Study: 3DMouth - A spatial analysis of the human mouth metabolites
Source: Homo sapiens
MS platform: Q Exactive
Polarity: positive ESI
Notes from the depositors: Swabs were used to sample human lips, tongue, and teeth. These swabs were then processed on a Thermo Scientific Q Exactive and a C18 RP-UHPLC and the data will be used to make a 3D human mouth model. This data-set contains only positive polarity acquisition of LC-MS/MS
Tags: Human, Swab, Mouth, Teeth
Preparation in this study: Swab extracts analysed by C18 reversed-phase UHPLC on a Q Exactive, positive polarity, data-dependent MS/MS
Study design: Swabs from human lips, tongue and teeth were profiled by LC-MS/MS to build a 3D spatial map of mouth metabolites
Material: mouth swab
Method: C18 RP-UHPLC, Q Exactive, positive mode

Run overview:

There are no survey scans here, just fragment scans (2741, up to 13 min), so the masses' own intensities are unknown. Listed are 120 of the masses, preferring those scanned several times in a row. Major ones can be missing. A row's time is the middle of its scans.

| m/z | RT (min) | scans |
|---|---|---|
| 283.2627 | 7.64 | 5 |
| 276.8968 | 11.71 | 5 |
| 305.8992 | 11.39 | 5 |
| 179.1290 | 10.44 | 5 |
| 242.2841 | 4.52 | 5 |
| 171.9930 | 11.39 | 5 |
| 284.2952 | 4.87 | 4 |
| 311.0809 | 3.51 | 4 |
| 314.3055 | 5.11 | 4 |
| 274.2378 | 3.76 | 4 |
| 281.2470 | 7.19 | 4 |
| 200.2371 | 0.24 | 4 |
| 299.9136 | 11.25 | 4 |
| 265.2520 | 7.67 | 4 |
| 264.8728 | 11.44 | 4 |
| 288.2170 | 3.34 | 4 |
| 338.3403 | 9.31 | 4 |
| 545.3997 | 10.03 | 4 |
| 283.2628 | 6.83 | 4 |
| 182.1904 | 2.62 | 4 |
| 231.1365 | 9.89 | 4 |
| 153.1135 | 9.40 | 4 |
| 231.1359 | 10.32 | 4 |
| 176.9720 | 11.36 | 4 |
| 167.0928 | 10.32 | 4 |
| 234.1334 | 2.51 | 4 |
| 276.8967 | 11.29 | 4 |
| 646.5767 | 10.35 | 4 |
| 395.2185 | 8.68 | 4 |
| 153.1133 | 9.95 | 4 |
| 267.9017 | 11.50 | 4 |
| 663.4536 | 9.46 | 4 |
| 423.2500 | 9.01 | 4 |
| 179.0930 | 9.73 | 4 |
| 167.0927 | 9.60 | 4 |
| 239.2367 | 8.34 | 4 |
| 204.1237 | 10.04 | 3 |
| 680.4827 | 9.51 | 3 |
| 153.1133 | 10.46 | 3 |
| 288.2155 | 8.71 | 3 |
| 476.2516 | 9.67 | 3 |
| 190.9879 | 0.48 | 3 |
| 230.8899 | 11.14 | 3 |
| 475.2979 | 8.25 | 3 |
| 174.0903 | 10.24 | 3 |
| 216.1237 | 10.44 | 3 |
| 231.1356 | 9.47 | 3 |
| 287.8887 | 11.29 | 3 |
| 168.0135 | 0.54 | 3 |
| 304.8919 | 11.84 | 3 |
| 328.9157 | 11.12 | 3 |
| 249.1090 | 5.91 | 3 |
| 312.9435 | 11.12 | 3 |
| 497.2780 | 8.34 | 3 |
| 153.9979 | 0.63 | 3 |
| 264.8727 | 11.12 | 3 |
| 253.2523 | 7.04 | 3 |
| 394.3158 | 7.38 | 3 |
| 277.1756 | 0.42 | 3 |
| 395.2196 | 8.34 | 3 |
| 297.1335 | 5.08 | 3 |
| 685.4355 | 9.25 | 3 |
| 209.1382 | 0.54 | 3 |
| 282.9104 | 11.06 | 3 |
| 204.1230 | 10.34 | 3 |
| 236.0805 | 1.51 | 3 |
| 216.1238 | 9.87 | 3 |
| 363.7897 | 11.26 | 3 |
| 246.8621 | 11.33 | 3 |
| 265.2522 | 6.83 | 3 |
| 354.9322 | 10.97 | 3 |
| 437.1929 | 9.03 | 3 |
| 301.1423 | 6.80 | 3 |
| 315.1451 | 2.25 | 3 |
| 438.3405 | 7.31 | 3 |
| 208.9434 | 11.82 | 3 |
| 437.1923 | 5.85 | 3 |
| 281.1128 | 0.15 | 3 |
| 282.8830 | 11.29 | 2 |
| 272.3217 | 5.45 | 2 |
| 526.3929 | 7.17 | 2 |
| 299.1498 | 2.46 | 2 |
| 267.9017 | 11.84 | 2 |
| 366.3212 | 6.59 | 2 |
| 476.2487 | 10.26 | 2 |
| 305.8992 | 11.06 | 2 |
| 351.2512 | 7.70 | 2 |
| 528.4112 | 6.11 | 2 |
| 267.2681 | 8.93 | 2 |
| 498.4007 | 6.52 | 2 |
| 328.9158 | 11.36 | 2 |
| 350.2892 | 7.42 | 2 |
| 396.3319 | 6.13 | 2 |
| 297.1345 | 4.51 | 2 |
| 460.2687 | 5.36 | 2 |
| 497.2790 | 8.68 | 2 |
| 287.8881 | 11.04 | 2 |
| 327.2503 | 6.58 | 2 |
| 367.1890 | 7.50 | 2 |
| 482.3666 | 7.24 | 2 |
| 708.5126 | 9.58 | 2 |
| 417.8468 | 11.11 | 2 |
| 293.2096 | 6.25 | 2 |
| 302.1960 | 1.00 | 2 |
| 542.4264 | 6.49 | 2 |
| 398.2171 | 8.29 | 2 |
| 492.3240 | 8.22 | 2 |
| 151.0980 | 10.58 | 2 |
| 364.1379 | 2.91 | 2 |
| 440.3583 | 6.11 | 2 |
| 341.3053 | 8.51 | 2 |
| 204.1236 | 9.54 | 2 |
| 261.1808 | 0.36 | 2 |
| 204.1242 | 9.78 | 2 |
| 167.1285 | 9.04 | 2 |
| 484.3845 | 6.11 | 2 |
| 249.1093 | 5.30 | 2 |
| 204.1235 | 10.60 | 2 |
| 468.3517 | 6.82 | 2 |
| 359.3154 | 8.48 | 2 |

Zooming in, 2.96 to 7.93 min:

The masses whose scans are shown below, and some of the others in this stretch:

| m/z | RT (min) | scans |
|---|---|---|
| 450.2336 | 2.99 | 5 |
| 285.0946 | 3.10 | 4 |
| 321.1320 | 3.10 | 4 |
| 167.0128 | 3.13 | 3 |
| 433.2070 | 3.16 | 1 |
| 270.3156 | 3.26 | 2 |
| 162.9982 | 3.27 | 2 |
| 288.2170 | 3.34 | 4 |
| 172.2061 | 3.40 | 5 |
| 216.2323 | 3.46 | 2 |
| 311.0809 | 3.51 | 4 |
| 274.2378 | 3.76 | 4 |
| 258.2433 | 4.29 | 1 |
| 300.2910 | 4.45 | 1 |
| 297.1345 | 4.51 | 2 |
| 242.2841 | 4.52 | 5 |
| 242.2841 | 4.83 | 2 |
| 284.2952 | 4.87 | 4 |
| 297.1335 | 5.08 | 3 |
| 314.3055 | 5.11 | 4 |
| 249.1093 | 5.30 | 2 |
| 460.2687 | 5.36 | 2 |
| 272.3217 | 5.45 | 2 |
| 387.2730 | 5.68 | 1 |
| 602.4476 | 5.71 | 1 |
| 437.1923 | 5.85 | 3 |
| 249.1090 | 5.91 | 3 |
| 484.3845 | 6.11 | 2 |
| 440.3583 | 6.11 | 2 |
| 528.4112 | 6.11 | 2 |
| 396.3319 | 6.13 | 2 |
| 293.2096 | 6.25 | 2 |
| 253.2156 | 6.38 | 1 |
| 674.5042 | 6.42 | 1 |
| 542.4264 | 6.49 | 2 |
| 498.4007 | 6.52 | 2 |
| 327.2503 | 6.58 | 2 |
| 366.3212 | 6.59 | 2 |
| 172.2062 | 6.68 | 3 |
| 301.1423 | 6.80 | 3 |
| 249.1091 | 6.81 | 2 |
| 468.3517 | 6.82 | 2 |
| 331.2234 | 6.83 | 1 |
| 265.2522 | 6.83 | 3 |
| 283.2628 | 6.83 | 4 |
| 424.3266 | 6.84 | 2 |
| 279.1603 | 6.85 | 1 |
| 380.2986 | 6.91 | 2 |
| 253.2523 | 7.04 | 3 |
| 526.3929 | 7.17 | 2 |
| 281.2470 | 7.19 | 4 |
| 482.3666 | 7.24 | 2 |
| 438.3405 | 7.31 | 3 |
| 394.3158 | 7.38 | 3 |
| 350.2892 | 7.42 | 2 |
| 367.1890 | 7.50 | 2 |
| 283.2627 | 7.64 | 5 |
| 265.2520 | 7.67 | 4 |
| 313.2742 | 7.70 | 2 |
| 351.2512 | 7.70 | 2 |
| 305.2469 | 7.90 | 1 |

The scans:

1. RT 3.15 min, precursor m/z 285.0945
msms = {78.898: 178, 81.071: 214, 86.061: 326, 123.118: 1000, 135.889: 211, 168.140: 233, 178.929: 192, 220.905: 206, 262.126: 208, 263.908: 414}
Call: Tentative composition C11H18NaO7+. Another ion of the same compound would help confirm this.

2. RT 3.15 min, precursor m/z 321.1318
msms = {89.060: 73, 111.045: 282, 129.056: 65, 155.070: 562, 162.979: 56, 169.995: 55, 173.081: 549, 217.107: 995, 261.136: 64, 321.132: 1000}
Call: Ranked ion formulas (unconfirmed): C17H21O6+ 0.51. If right, neutral C17H20O6, [M+H]+. If C17H21O6+: fragment formulas: 217.107 C10H17O5+, 173.081 C8H13O4+, 155.070 C8H11O3+, 129.056 C6H9O3+, 111.045 C6H7O2+, 89.060 C4H9O2+. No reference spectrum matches.

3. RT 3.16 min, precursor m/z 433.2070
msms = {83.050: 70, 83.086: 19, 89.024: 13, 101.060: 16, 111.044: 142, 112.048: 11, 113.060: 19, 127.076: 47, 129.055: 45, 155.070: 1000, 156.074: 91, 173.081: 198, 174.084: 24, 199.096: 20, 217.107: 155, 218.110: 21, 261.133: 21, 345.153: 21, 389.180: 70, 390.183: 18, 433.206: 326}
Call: Tentatively 1,4,7,14,17,20-hexaoxacyclohexacosane-8,13,21,26-tetrone, O=C1CCCCC(=O)OCCOCCOC(=O)CCCCC(=O)OCCOCCO1 (C20H32O10, [M+H]+). Likely class: Carboxylic acids and derivatives.
Candidates for C20H32O10 [M+H]+, with the chance of each:
  1,4,7,14,17,20-hexaoxacyclohexacosane-8,13,21,26-tetrone, O=C1CCCCC(=O)OCCOCCOC(=O)CCCCC(=O)OCCOCCO1 0.67
  not listed 0.33
Peaks:
  m/z 433.206 C20H33O10+ (precursor)
  m/z 389.180 C18H29O9+ (loss of C2H4O)
  m/z 217.107 C10H17O5+
  m/z 173.081 C8H13O4+
  m/z 155.070 C8H11O3+
  m/z 129.055 C6H9O3+
  m/z 127.076 C7H11O2+
  m/z 111.044 C6H7O2+
  m/z 83.050 C5H7O+

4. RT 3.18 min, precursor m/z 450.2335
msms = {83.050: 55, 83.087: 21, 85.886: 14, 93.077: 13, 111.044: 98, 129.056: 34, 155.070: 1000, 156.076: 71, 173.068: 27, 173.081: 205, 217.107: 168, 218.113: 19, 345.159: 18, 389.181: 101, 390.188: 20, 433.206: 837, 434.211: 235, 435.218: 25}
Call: [M+NH4]+ of C20H32O10, probably 1,4,7,14,17,20-hexaoxacyclohexacosane-8,13,21,26-tetrone, O=C1CCCCC(=O)OCCOCCOC(=O)CCCCC(=O)OCCOCCO1. Likely class: Carboxylic acids and derivatives.
Candidates for C20H32O10 [M+NH4]+, with the chance of each:
  1,4,7,14,17,20-hexaoxacyclohexacosane-8,13,21,26-tetrone, O=C1CCCCC(=O)OCCOCCOC(=O)CCCCC(=O)OCCOCCO1 0.74
  not listed 0.26
Peaks:
  m/z 433.206 C20H33O10+ (loss of NH3)
  m/z 389.181 C18H29O9+ (loss of C2H7NO)
  m/z 217.107 C10H17O5+
  m/z 173.081 C8H13O4+
  m/z 155.070 C8H11O3+
  m/z 111.044 C6H7O2+
  m/z 83.050 C5H7O+

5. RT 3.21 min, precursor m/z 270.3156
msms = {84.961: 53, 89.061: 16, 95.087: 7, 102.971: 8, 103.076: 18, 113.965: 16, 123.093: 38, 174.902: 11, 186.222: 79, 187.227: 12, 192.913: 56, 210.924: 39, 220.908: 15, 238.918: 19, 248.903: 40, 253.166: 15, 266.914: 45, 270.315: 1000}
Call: Tentative composition C18H40N+. This scan alone may not settle the call.

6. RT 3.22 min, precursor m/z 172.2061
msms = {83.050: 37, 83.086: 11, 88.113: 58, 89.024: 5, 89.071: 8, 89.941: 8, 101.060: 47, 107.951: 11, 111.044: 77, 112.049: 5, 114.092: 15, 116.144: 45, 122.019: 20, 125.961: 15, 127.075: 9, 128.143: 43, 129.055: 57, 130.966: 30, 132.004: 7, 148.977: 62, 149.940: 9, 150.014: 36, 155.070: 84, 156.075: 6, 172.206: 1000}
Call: Tentative composition C11H26N+. The call may need more than this one scan.

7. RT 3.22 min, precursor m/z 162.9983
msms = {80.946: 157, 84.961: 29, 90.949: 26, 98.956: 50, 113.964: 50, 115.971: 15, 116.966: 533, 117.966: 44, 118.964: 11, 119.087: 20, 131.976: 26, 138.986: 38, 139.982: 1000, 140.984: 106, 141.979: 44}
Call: Likely inorganic or metal-containing ion.

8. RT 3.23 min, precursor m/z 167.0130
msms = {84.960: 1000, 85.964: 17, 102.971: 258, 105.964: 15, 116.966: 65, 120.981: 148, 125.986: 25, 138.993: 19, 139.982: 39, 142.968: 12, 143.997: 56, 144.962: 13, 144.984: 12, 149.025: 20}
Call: Likely inorganic or metal-containing ion.

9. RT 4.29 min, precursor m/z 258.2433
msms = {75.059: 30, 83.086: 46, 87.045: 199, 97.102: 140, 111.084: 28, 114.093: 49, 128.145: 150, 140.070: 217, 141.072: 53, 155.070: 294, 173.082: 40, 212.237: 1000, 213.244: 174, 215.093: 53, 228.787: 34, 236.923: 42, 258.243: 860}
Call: Likely formula C15H31NO2 ([M+H]+, ion C15H32NO2+). Likely class: Carboxylic acids and derivatives.
Candidates for C15H31NO2 [M+H]+, with the chance of each:
  CCCCCCCC(NCCCCCC)C(=O)O (in silico) 0.11
  2-aminopentadecanoic acid, CCCCCCCCCCCCCC(N)C(=O)O 0.08
  CCCCCCCNC(CCCCCC)C(=O)O (in silico) 0.03
  not listed 0.78
Peaks:
  m/z 258.243 C15H32NO2+ (precursor)
  m/z 212.237 C14H30N+ (loss of CH2O2)
  m/z 128.145 C8H18N+ (loss of C7H14O2)
  m/z 114.093 C6H12NO+ (loss of C9H20O)
  m/z 97.102 C7H13+ (loss of C8H19NO2)
  m/z 87.045 C4H7O2+ (loss of C11H25N)
  m/z 83.086 C6H11+ (loss of C9H21NO2)

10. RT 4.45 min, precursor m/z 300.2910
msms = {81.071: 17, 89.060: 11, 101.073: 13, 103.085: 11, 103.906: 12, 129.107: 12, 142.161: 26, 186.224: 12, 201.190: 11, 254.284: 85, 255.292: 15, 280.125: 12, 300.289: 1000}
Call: Composition C18H38NO2+; not identified further.
Candidates for C18H37NO2 [M+H]+, with the chance of each:
  2-(octylamino)decanoic acid, CCCCCCCCNC(CCCCCCCC)C(=O)O 0.20
  2-(12-methyltridecylamino)butanoic acid, CCC(NCCCCCCCCCCCC(C)C)C(=O)O 0.04
  2-(dodecylamino)-4-methylpentanoic acid, CCCCCCCCCCCCNC(CC(C)C)C(=O)O 0.04
  2-(propylamino)pentadecanoic acid, CCCCCCCCCCCCCC(NCCC)C(=O)O 0.04
  not listed 0.68
Peaks:
  m/z 300.289 C18H38NO2+ (precursor)
  m/z 254.284 C17H36N+ (loss of CH2O2)
  m/z 186.224 C12H28N+ (loss of C6H10O2)
  m/z 142.161 C9H20N+ (loss of C9H18O2)
  m/z 81.071 C6H9+

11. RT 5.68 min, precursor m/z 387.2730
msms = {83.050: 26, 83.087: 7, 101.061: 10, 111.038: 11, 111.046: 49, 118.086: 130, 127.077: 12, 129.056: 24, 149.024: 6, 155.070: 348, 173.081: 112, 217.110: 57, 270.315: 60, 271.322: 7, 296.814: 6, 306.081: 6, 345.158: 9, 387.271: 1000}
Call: Likely formula C19H40O6 ([M+Na]+, ion C19H40NaO6+). Likely class: Organooxygen compounds. Another ion of the same compound would help confirm this.
Peaks:
  m/z 387.271 C19H40NaO6+ (precursor)
  m/z 129.056 C6H9O3+
  m/z 111.046 C6H7O2+
  m/z 83.050 C5H7O+

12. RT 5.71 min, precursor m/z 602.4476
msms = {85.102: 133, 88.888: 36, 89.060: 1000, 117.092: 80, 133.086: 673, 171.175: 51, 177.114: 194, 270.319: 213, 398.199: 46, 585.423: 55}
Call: Composition C29H64NO11+; not identified further. Likely class: Organooxygen compounds.
Peaks:
  m/z 585.423 C29H61O11+ (loss of NH3)
  m/z 270.319 C18H40N+
  m/z 177.114 C8H17O4+
  m/z 171.175 C11H23O+
  m/z 133.086 C6H13O3+
  m/z 117.092 C6H13O2+
  m/z 89.060 C4H9O2+
  m/z 85.102 C6H13+

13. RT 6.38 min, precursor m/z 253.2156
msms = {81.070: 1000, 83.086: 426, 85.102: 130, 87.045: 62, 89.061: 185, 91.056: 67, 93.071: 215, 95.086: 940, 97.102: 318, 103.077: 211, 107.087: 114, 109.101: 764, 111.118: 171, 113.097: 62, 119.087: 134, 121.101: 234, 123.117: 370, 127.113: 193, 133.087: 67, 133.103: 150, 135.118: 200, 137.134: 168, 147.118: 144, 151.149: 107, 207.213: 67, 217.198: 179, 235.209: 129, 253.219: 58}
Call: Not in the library, but it fragments like FA 20:2 offset by -56.0626 = -C4H8. Ion C16H29O2+, neutral C16H28O2. Likely change: C4H8 fewer (shorter chain). Treat the relationship as a lead only.
Peaks:
  m/z 253.219 C16H29O2+ (precursor)
  m/z 217.198 C16H25+ (loss of 2 H2O)
  m/z 151.149 C11H19+ (loss of C5H10O2)
  m/z 137.134 C10H17+ (loss of C6H12O2)
  m/z 135.118 C10H15+ (loss of C6H14O2)
  m/z 133.103 C10H13+
  m/z 123.117 C9H15+ (loss of C7H14O2)
  m/z 121.101 C9H13+ (loss of C7H16O2)
  m/z 119.087 C9H11+
  m/z 111.118 C8H15+ (loss of C8H14O2)
  m/z 109.101 C8H13+ (loss of C8H16O2)
  m/z 107.087 C8H11+ (loss of C8H18O2)
  m/z 97.102 C7H13+ (loss of C9H16O2)
  m/z 95.086 C7H11+ (loss of C9H18O2)
  m/z 93.071 C7H9+ (loss of C9H20O2)
  m/z 91.056 C7H7+
  m/z 85.102 C6H13+ (loss of C10H16O2)
  m/z 83.086 C6H11+ (loss of C10H18O2)
  m/z 81.070 C6H9+ (loss of C10H20O2)

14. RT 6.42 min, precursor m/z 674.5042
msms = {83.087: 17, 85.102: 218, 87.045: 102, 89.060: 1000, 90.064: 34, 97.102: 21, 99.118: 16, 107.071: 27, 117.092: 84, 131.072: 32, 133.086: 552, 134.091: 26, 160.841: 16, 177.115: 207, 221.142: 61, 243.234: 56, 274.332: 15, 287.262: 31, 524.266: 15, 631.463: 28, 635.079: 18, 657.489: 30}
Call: Composition C33H72NO12+; not identified further. Likely class: Organooxygen compounds.
Peaks:
  m/z 243.234 C15H31O2+
  m/z 133.086 C6H13O3+
  m/z 117.092 C6H13O2+
  m/z 89.060 C4H9O2+
  m/z 87.045 C4H7O2+
  m/z 85.102 C6H13+

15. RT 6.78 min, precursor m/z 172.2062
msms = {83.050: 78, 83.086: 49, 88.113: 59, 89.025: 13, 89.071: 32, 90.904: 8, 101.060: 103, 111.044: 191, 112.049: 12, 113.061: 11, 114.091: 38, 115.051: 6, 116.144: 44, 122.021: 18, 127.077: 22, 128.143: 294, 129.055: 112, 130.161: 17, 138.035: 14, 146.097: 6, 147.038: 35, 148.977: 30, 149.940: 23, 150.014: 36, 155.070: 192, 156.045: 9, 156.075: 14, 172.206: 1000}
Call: Tentative composition C11H26N+. The call may need more than this one scan.

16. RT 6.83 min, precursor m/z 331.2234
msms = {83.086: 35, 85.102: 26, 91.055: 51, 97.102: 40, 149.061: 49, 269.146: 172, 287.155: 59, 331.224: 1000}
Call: By mass alone: 97.102 C7H13+, 91.055 C7H7+, 85.102 C6H13+, 83.086 C6H11+. No formula scored well. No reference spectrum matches.

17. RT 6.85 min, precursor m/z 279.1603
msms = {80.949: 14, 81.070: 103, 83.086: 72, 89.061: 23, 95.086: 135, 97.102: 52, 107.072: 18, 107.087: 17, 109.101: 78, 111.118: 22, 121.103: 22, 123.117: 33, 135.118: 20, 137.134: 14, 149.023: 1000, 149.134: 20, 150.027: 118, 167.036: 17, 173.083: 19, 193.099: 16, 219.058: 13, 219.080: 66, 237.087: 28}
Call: Tentatively Dibutyl phthalate, CCCCOC(=O)c1ccccc1C(=O)OCCCC or a related isomer (C16H22O4, [M+H]+). Likely class: Benzene and substituted derivatives.
Peaks:
  m/z 149.023 C8H5O3+ (loss of C8H18O)
  m/z 109.101 C8H13+ (loss of C8H10O4)
  m/z 97.102 C7H13+ (loss of C9H10O4)
  m/z 95.086 C7H11+ (loss of C9H12O4)
  m/z 83.086 C6H11+ (loss of C10H12O4)
  m/z 81.070 C6H9+ (loss of C10H14O4)

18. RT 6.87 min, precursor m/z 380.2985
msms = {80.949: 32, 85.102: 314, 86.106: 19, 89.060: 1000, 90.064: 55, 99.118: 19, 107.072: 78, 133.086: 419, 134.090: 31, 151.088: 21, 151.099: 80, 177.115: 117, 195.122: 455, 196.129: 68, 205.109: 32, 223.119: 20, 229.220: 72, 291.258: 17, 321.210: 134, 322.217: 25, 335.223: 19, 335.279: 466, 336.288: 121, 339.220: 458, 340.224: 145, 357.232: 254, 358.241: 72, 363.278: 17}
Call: Likely formula C19H38O6 ([M+NH4]+, ion C19H42NO6+). Likely class: Carboxylic acids and derivatives. This scan alone may not settle the call.
Candidates for C19H38O6 [M+NH4]+, with the chance of each:
  CCCCCCCCCCOCCOCCOCCOCCOC=O (in silico) 0.17
  not listed 0.83
Peaks:
  m/z 335.279 C18H39O5+ (loss of CH3NO)
  m/z 195.122 C8H19O5+ (loss of C11H23NO)
  m/z 177.115 C8H17O4+
  m/z 151.099 C6H15O4+
  m/z 133.086 C6H13O3+
  m/z 107.072 C4H11O3+
  m/z 89.060 C4H9O2+
  m/z 85.102 C6H13+

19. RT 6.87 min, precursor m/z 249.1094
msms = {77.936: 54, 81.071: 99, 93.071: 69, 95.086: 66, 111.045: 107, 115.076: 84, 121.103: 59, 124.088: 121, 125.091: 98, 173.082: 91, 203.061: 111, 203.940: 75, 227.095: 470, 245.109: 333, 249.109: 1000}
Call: By mass alone: 121.103 C9H13+, 95.086 C7H11+, 93.071 C7H9+, 81.071 C6H9+. No formula scored well. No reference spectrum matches.

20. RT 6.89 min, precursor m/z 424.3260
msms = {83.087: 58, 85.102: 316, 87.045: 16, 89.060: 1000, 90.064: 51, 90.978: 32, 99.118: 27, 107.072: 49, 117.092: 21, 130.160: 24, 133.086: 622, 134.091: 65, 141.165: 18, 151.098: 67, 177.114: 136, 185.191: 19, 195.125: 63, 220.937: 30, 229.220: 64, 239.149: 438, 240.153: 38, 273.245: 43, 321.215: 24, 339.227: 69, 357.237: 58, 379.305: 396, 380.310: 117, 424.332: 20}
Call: Tentative composition C21H46NO7+.
Candidates for C21H42O7 [M+NH4]+, with the chance of each:
  CCCCCCCCCCOCCOCCOCCOCCOCCOC=O (in silico) 0.13
  not listed 0.87
Peaks:
  m/z 424.332 C21H46NO7+ (precursor)
  m/z 379.305 C20H43O6+ (loss of CH3NO)
  m/z 273.245 C16H33O3+ (loss of C5H13NO4)
  m/z 239.149 C10H23O6+ (loss of C11H23NO)
  m/z 195.125 C8H19O5+
  m/z 177.114 C8H17O4+
  m/z 151.098 C6H15O4+
  m/z 133.086 C6H13O3+
  m/z 107.072 C4H11O3+
  m/z 89.060 C4H9O2+
  m/z 85.102 C6H13+
  m/z 83.087 C6H11+

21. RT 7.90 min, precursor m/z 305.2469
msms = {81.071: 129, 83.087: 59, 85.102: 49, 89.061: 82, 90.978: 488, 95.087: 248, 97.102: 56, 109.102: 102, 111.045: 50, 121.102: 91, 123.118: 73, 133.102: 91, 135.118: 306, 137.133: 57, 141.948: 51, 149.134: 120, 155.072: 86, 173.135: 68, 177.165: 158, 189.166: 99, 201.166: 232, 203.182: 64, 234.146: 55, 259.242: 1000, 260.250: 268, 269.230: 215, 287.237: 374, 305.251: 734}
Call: Composition C20H33O2+; not identified further.
Peaks:
  m/z 305.251 C20H33O2+ (precursor)
  m/z 287.237 C20H31O+ (loss of H2O)
  m/z 269.230 C20H29+ (loss of 2 H2O)
  m/z 259.242 C19H31+ (loss of CH2O2)
  m/z 203.182 C15H23+ (loss of C5H10O2)
  m/z 201.166 C15H21+ (loss of C5H12O2)
  m/z 189.166 C14H21+ (loss of C6H12O2)
  m/z 177.165 C13H21+ (loss of C7H12O2)
  m/z 149.134 C11H17+ (loss of C9H16O2)
  m/z 137.133 C10H17+ (loss of C10H16O2)
  m/z 135.118 C10H15+ (loss of C10H18O2)
  m/z 133.102 C10H13+ (loss of C10H20O2)
  m/z 123.118 C9H15+ (loss of C11H18O2)
  m/z 121.102 C9H13+ (loss of C11H20O2)
  m/z 111.045 C6H7O2+ (loss of C14H26)
  m/z 109.102 C8H13+ (loss of C12H20O2)
  m/z 97.102 C7H13+
  m/z 95.087 C7H11+
  m/z 85.102 C6H13+
  m/z 83.087 C6H11+
  m/z 81.071 C6H9+

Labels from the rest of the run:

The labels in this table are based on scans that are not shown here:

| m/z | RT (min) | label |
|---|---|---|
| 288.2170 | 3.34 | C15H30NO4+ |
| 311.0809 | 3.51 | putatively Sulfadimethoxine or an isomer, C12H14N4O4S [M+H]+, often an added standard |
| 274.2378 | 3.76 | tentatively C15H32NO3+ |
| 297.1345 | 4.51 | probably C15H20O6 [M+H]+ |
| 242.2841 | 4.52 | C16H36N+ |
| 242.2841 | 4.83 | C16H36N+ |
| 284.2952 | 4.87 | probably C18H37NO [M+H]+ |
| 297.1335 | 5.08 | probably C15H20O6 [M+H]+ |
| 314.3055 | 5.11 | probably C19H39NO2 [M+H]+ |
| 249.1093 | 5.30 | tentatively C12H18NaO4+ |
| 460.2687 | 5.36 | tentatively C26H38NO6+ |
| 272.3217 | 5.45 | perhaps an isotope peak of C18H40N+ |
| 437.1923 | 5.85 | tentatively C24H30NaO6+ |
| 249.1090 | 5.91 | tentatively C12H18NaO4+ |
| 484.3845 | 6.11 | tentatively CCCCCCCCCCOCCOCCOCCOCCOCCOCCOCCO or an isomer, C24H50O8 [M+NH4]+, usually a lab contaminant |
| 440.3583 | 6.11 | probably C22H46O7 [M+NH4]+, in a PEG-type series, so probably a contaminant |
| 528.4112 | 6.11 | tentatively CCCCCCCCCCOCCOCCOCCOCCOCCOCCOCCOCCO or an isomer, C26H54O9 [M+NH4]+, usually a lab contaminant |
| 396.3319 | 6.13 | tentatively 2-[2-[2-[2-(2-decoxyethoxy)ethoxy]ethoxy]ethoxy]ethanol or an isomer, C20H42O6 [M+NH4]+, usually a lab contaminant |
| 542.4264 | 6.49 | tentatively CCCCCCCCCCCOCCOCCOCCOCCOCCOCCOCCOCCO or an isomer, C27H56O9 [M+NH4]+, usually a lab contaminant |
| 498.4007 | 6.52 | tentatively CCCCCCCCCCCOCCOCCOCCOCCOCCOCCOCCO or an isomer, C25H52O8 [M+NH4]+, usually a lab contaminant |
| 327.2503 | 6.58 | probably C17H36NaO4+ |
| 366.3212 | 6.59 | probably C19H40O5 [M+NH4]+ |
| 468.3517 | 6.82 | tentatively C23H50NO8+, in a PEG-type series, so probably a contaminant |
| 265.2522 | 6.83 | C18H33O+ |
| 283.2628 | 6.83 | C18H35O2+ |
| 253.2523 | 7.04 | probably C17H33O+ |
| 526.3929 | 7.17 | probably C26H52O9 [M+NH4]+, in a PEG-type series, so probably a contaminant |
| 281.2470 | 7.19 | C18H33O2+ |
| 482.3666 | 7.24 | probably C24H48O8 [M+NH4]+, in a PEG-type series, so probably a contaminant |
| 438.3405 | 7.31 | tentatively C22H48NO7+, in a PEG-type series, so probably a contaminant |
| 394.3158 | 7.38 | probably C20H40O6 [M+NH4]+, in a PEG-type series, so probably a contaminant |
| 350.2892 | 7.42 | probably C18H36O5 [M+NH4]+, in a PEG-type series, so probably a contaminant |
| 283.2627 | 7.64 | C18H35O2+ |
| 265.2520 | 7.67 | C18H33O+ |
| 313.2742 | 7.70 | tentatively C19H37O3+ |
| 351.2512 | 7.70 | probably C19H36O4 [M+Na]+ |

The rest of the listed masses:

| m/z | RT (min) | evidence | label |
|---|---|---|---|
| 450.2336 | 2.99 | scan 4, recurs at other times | likely 1,4,7,14,17,20-hexaoxacyclohexacosane-8,13,21,26-tetrone, C20H32O10 [M+NH4]+, usually a lab contaminant (perhaps background, or a peak's tail) |
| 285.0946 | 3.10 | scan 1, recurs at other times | tentatively C11H18NaO7+ (perhaps background, or a peak's tail) |
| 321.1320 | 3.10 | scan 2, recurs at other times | unassigned (perhaps background, or a peak's tail) |
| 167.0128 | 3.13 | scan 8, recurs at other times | probably an inorganic or metal-containing ion (perhaps background, or a peak's tail) |
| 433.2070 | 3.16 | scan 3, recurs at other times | tentatively 1,4,7,14,17,20-hexaoxacyclohexacosane-8,13,21,26-tetrone, C20H32O10 [M+H]+, usually a lab contaminant (perhaps background, or a peak's tail) |
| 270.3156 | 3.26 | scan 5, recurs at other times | tentatively C18H40N+ (perhaps background, or a peak's tail) |
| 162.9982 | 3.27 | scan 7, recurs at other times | probably an inorganic or metal-containing ion (perhaps background, or a peak's tail) |
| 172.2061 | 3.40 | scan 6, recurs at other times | tentatively C11H26N+ (perhaps background, or a peak's tail) |
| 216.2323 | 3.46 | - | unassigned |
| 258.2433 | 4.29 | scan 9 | probably C15H31NO2 [M+H]+ |
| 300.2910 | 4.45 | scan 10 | C18H38NO2+ |
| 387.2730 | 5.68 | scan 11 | probably C19H40O6 [M+Na]+ |
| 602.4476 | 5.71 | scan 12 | C29H64NO11+ |
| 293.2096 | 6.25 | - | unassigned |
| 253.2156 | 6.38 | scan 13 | C16H29O2+ |
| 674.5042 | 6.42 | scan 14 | C33H72NO12+, in a PEG-type series, so probably a contaminant |
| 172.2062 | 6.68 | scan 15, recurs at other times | tentatively C11H26N+ (perhaps background, or a peak's tail) |
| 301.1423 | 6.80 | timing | probably [M+Na]+ of the molecule that gives 279.1603 (tentatively Dibutyl phthalate or an isomer), usually a lab contaminant |
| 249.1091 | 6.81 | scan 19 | unassigned |
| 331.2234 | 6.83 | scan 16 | unassigned |
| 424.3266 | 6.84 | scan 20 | tentatively C21H46NO7+, in a PEG-type series, so probably a contaminant |
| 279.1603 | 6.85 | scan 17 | tentatively Dibutyl phthalate or an isomer, C16H22O4 [M+H]+, usually a lab contaminant |
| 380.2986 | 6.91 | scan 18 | probably C19H38O6 [M+NH4]+, in a PEG-type series, so probably a contaminant |
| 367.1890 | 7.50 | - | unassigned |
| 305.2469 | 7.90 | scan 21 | C20H33O2+ |

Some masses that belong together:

- At 6.85 min, 2 masses probably come from one molecule, tentatively Dibutyl phthalate or an isomer (C16H22O4), usually a lab contaminant: 279.1603 [M+H]+ and 301.1423 [M+Na]+.